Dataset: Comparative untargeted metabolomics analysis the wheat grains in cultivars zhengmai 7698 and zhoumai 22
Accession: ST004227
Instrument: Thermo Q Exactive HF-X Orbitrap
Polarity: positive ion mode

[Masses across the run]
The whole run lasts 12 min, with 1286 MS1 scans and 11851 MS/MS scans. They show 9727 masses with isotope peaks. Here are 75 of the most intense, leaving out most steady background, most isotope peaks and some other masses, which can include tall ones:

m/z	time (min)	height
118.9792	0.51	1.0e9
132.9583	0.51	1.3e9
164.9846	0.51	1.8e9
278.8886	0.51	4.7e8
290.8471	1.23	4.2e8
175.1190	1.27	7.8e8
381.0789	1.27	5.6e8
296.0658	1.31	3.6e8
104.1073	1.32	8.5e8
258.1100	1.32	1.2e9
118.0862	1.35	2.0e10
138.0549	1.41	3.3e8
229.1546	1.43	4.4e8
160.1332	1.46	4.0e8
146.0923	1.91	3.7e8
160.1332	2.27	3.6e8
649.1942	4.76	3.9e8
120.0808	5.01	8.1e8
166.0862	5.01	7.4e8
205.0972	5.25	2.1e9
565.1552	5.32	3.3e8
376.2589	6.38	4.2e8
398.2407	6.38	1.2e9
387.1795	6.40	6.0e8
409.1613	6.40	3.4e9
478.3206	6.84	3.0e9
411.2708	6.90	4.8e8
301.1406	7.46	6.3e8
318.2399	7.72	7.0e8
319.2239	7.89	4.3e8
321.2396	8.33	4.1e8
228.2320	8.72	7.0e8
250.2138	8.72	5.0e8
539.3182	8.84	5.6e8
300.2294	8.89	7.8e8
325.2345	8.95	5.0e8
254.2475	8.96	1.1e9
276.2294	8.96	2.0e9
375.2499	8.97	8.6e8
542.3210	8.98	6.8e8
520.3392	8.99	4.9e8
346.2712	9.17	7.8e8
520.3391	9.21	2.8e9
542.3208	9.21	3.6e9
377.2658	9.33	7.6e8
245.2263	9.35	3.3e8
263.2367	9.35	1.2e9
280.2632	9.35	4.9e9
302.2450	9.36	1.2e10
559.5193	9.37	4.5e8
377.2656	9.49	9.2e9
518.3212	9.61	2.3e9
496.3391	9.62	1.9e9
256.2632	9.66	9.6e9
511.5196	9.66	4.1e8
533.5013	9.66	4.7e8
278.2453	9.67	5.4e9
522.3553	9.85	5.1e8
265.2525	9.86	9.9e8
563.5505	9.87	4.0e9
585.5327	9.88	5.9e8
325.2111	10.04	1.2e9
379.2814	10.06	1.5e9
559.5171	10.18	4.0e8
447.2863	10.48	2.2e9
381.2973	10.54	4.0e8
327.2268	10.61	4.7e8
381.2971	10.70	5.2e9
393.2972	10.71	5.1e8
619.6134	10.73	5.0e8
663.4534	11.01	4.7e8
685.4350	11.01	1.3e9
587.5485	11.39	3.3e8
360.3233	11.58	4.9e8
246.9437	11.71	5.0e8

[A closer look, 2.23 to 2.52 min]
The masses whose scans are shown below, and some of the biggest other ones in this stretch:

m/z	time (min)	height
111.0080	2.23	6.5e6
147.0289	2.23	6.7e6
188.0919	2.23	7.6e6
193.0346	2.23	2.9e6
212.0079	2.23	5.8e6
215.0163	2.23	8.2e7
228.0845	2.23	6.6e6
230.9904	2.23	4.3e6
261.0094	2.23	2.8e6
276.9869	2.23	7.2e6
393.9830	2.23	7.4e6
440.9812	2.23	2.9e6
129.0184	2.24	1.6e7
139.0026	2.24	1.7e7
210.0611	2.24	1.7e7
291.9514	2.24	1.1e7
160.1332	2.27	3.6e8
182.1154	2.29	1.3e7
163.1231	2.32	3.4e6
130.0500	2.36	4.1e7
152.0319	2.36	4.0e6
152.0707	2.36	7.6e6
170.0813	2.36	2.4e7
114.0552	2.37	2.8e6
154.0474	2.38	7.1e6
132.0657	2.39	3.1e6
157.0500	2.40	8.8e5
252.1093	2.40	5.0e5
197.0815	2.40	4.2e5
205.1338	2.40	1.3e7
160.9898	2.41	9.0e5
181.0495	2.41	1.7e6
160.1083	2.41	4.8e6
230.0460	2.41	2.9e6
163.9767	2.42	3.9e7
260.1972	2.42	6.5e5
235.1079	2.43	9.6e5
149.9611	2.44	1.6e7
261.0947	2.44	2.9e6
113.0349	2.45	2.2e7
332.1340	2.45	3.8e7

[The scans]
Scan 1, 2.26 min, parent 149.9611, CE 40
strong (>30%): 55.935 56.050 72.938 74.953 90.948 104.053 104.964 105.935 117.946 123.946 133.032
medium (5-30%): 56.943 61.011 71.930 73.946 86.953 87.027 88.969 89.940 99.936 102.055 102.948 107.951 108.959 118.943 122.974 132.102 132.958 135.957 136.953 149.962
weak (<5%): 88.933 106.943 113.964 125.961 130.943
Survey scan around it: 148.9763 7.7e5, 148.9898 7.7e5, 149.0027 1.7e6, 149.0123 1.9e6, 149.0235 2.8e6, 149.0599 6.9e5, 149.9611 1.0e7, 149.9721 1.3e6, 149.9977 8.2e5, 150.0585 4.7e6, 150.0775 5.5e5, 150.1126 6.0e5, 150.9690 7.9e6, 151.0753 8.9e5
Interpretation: Likely inorganic or metal-containing ion.

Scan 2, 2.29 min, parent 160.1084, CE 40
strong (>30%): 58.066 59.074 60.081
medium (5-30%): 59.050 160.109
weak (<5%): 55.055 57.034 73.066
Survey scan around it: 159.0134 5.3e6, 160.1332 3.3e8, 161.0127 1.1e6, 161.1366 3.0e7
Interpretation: Composition C6H14N3O2+; not identified further.
Assigned peaks:
- 160.109: precursor
- 60.081: C3H10N+
- 59.050: C3H7O+
- 58.066: C3H8N+

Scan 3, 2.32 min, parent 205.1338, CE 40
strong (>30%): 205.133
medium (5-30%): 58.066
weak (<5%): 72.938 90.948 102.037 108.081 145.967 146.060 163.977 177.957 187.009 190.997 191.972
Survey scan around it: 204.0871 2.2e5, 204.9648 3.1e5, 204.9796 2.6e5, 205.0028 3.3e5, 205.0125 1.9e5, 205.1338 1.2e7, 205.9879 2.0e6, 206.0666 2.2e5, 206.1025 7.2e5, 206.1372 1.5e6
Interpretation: Likely formula C12H16N2O ([M+H]+, ion C12H17N2O+).
Chance of each structure for C12H16N2O [M+H]+:
- 0.49 N-Methylcytisine, CN1CC2CC(C1)c1cccc(=O)n1C2
- 0.51 something else
Assigned peaks:
- 205.133: precursor
- 108.081: C7H10N+
- 58.066: C3H8N+

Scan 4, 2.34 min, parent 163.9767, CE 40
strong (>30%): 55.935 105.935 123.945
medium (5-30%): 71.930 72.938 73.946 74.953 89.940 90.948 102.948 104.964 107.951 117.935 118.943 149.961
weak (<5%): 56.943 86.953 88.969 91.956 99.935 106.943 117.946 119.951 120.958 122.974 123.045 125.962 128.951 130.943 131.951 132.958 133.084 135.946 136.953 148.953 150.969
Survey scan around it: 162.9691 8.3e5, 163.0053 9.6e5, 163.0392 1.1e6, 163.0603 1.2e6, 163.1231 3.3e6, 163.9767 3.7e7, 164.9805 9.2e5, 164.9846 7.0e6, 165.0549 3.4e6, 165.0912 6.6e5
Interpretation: Likely inorganic or metal-containing ion.

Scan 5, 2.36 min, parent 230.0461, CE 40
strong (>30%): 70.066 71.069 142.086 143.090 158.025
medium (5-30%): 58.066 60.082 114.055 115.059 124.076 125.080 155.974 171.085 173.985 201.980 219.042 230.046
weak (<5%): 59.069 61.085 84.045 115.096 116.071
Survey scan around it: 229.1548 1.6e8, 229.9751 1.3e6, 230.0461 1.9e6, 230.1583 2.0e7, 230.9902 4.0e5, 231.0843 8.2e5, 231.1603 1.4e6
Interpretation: No formula scored well. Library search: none. The spectrum may be mixed.

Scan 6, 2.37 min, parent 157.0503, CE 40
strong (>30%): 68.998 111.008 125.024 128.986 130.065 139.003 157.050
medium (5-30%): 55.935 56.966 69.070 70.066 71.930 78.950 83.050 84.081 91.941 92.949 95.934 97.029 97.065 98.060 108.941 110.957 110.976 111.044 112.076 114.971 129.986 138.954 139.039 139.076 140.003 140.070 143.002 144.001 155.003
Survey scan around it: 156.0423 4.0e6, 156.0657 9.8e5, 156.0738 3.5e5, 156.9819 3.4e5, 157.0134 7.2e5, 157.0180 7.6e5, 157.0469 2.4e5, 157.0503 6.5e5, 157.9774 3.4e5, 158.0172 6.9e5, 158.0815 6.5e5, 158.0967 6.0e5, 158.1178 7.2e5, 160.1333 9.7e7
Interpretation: Precursor loses CH4O to 125.024, C2H6O to 111.008. Small ions: 139.039 C7H7O3+, 125.024 C6H5O3+, 111.044 C6H7O2+, 111.008 C5H3O3+, 97.065 C6H9O+, 97.029 C5H5O2+, 83.050 C5H7O+, 69.070 C5H9+. No formula scored well. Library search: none. The spectrum may be mixed.

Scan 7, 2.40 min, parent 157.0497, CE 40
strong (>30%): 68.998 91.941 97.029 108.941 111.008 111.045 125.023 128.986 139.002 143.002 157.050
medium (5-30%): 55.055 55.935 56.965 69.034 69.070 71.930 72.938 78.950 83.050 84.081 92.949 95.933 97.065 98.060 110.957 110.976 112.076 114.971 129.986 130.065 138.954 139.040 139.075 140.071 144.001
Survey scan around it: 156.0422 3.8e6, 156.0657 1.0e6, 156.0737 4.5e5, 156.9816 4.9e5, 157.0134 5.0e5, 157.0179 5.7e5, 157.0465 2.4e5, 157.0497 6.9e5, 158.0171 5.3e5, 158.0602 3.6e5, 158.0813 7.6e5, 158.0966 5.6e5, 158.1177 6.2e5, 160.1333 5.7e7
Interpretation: Precursor loses CH4O to 125.023, CH2O2 to 111.045, C2H6O to 111.008, C2H4O2 to 97.029. Small ions: 139.040 C7H7O3+, 125.023 C6H5O3+, 111.045 C6H7O2+, 111.008 C5H3O3+, 97.065 C6H9O+, 97.029 C5H5O2+, 83.050 C5H7O+, 69.070 C5H9+, 69.034 C4H5O+, 55.055 C4H7+. No formula scored well. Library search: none. The spectrum may be mixed.

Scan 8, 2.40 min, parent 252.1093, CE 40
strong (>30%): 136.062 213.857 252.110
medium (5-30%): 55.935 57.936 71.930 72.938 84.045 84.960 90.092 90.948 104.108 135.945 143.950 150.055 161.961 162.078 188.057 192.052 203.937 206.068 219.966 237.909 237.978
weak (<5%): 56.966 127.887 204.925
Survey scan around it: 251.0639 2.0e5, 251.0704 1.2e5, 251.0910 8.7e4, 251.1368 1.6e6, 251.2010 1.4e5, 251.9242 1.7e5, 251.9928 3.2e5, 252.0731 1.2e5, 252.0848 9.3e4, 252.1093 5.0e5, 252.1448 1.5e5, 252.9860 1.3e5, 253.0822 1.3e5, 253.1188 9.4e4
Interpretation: Tentative composition C10H14N5O3+. This scan alone may not settle the call. The spectrum may be mixed.

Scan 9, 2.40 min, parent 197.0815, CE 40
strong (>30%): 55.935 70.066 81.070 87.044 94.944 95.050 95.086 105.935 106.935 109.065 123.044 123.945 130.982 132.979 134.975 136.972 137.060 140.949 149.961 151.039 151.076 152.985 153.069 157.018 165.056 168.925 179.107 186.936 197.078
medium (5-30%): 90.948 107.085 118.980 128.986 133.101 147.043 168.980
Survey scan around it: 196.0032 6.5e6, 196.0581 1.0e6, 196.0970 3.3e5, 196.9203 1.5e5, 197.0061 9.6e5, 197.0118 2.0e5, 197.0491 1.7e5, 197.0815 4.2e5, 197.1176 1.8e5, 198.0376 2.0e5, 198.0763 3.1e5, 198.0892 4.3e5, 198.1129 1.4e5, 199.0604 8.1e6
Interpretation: Precursor loses CH4O to 165.056, CH2O2 to 151.076, C2H6O to 151.039, C2H4O2 to 137.060. Small ions: 109.065 C7H9O+, 107.085 C8H11+, 95.086 C7H11+, 95.050 C6H7O+, 87.044 C4H7O2+, 81.070 C6H9+. No formula scored well. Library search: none. The spectrum may be mixed.

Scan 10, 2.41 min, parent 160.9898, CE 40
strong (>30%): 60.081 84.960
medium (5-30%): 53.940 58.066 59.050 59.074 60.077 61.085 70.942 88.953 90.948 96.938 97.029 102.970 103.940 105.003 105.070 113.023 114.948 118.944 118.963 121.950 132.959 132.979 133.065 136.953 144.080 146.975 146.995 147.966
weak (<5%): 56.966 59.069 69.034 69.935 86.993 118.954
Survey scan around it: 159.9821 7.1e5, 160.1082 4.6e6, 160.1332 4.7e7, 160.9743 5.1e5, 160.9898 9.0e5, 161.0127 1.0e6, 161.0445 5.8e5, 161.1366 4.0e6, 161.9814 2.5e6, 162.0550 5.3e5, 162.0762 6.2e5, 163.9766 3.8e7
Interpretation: Likely inorganic or metal-containing ion. The spectrum may be mixed.

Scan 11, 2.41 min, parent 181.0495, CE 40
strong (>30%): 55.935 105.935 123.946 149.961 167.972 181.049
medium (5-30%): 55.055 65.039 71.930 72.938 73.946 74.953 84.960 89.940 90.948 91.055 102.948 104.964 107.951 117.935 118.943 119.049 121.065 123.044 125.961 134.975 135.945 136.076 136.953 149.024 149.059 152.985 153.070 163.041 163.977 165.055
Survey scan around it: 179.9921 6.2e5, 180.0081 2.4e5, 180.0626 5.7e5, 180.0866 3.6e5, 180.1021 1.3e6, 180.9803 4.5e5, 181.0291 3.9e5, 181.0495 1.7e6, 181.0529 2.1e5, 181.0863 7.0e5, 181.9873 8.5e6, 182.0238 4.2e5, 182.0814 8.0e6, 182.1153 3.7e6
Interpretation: Tentative composition C9H9O4+. The call may need more than this one scan. Much of the strong signal is not assigned to this ion. The spectrum may be mixed.

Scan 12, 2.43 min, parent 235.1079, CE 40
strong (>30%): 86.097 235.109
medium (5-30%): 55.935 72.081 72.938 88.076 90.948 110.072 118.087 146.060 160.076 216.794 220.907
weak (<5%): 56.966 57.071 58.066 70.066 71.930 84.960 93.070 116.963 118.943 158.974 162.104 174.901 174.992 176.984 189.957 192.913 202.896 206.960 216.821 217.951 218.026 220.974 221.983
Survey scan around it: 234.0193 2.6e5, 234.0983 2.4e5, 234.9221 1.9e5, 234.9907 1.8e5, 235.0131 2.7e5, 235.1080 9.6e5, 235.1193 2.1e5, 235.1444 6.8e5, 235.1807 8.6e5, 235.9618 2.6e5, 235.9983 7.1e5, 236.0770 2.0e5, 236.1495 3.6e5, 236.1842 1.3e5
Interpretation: Tentative composition C12H15N2O3+. This scan alone may not settle the call. The spectrum may be mixed.

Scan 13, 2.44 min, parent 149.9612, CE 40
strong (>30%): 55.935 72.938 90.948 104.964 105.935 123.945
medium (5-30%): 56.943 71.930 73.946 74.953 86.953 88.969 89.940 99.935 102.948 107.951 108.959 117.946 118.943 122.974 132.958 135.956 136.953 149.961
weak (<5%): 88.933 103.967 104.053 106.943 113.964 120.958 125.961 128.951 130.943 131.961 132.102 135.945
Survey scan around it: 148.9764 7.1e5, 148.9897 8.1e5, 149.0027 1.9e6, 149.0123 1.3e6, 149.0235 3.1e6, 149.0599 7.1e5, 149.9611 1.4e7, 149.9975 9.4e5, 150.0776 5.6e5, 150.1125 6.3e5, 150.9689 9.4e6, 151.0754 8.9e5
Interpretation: Likely inorganic or metal-containing ion.

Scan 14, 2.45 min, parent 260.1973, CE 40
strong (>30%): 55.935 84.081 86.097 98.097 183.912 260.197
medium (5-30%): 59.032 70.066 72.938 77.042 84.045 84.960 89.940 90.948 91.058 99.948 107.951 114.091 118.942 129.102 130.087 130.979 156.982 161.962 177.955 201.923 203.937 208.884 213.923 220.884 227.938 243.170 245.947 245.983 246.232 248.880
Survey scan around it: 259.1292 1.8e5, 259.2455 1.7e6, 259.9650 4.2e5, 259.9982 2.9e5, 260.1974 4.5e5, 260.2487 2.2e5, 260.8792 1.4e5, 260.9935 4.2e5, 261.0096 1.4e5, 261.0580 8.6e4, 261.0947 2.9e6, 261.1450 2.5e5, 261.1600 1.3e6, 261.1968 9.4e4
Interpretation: Tentative composition C12H26N3O3+. The spectrum may be mixed.
Assigned peaks:
- 260.197: precursor
- 243.170: C12H23N2O3+
- 130.087: C6H12NO2+
- 129.102: C6H13N2O+
- 114.091: C6H12NO+
- 98.097: C6H12N+
- 86.097: C5H12N+
- 84.081: C5H10N+
- 84.045: C4H6NO+
- 70.066: C4H8N+

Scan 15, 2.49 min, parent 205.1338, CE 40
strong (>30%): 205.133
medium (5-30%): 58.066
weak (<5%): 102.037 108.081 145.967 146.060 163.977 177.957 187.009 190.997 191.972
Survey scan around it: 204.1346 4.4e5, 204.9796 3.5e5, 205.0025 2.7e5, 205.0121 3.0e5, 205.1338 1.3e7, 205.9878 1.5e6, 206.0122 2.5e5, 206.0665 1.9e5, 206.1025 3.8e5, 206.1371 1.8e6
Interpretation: Likely formula C12H16N2O ([M+H]+, ion C12H17N2O+).
Chance of each structure for C12H16N2O [M+H]+:
- 0.49 N-Methylcytisine, CN1CC2CC(C1)c1cccc(=O)n1C2
- 0.51 something else
Assigned peaks:
- 205.133: precursor
- 146.060: C9H8NO+
- 58.066: C3H8N+

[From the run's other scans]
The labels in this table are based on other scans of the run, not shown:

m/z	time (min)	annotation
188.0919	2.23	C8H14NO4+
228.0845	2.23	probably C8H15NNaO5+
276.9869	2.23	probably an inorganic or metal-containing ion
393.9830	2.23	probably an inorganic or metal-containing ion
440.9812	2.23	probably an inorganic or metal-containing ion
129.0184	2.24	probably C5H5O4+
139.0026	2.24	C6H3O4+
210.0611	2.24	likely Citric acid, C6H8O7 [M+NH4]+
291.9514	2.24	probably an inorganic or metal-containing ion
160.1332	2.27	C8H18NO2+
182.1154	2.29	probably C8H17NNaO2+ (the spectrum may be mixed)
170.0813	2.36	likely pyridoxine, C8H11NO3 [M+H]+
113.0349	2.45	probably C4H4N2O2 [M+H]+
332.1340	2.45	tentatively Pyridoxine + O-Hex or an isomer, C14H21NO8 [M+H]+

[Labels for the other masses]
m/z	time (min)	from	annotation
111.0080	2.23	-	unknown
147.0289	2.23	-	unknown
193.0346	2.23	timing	probably [M+H]+ of the molecule that gives 210.0611 (likely Citric acid)
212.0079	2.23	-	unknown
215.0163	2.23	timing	probably [M+Na]+ of the molecule that gives 210.0611 (likely Citric acid)
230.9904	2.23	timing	probably [M+K]+ of the molecule that gives 210.0611 (likely Citric acid)
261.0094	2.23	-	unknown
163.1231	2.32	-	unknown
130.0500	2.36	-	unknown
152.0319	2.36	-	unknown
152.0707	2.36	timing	probably [M+H-H2O]+ of the molecule that gives 170.0813 (likely pyridoxine)
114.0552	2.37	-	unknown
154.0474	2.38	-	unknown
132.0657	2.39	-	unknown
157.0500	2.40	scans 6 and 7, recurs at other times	unknown (perhaps background, or a peak's tail)
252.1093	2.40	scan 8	tentatively C10H14N5O3+ (the spectrum may be mixed)
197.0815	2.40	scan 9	unknown
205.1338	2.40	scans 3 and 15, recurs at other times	probably C12H16N2O [M+H]+ (perhaps background, or a peak's tail)
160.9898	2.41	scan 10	probably an inorganic or metal-containing ion
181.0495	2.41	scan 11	tentatively C9H9O4+ (the spectrum may be mixed)
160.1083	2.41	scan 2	C6H14N3O2+
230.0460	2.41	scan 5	unknown
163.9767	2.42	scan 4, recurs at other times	probably an inorganic or metal-containing ion (perhaps background, or a peak's tail)
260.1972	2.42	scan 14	tentatively C12H26N3O3+ (the spectrum may be mixed)
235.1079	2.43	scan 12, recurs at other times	tentatively C12H15N2O3+ (the spectrum may be mixed) (perhaps background, or a peak's tail)
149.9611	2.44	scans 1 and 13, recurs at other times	probably an inorganic or metal-containing ion (perhaps background, or a peak's tail)
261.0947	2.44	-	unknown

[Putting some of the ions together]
- At 2.24 min, 4 masses probably come from one molecule, likely Citric acid (C6H8O7): 210.0611 [M+NH4]+, 193.0346 [M+H]+, 215.0163 [M+Na]+ and 230.9904 [M+K]+.
- At 2.36 min, 2 masses probably come from one molecule, likely pyridoxine (C8H11NO3): 170.0813 [M+H]+ and 152.0707 [M+H-H2O]+.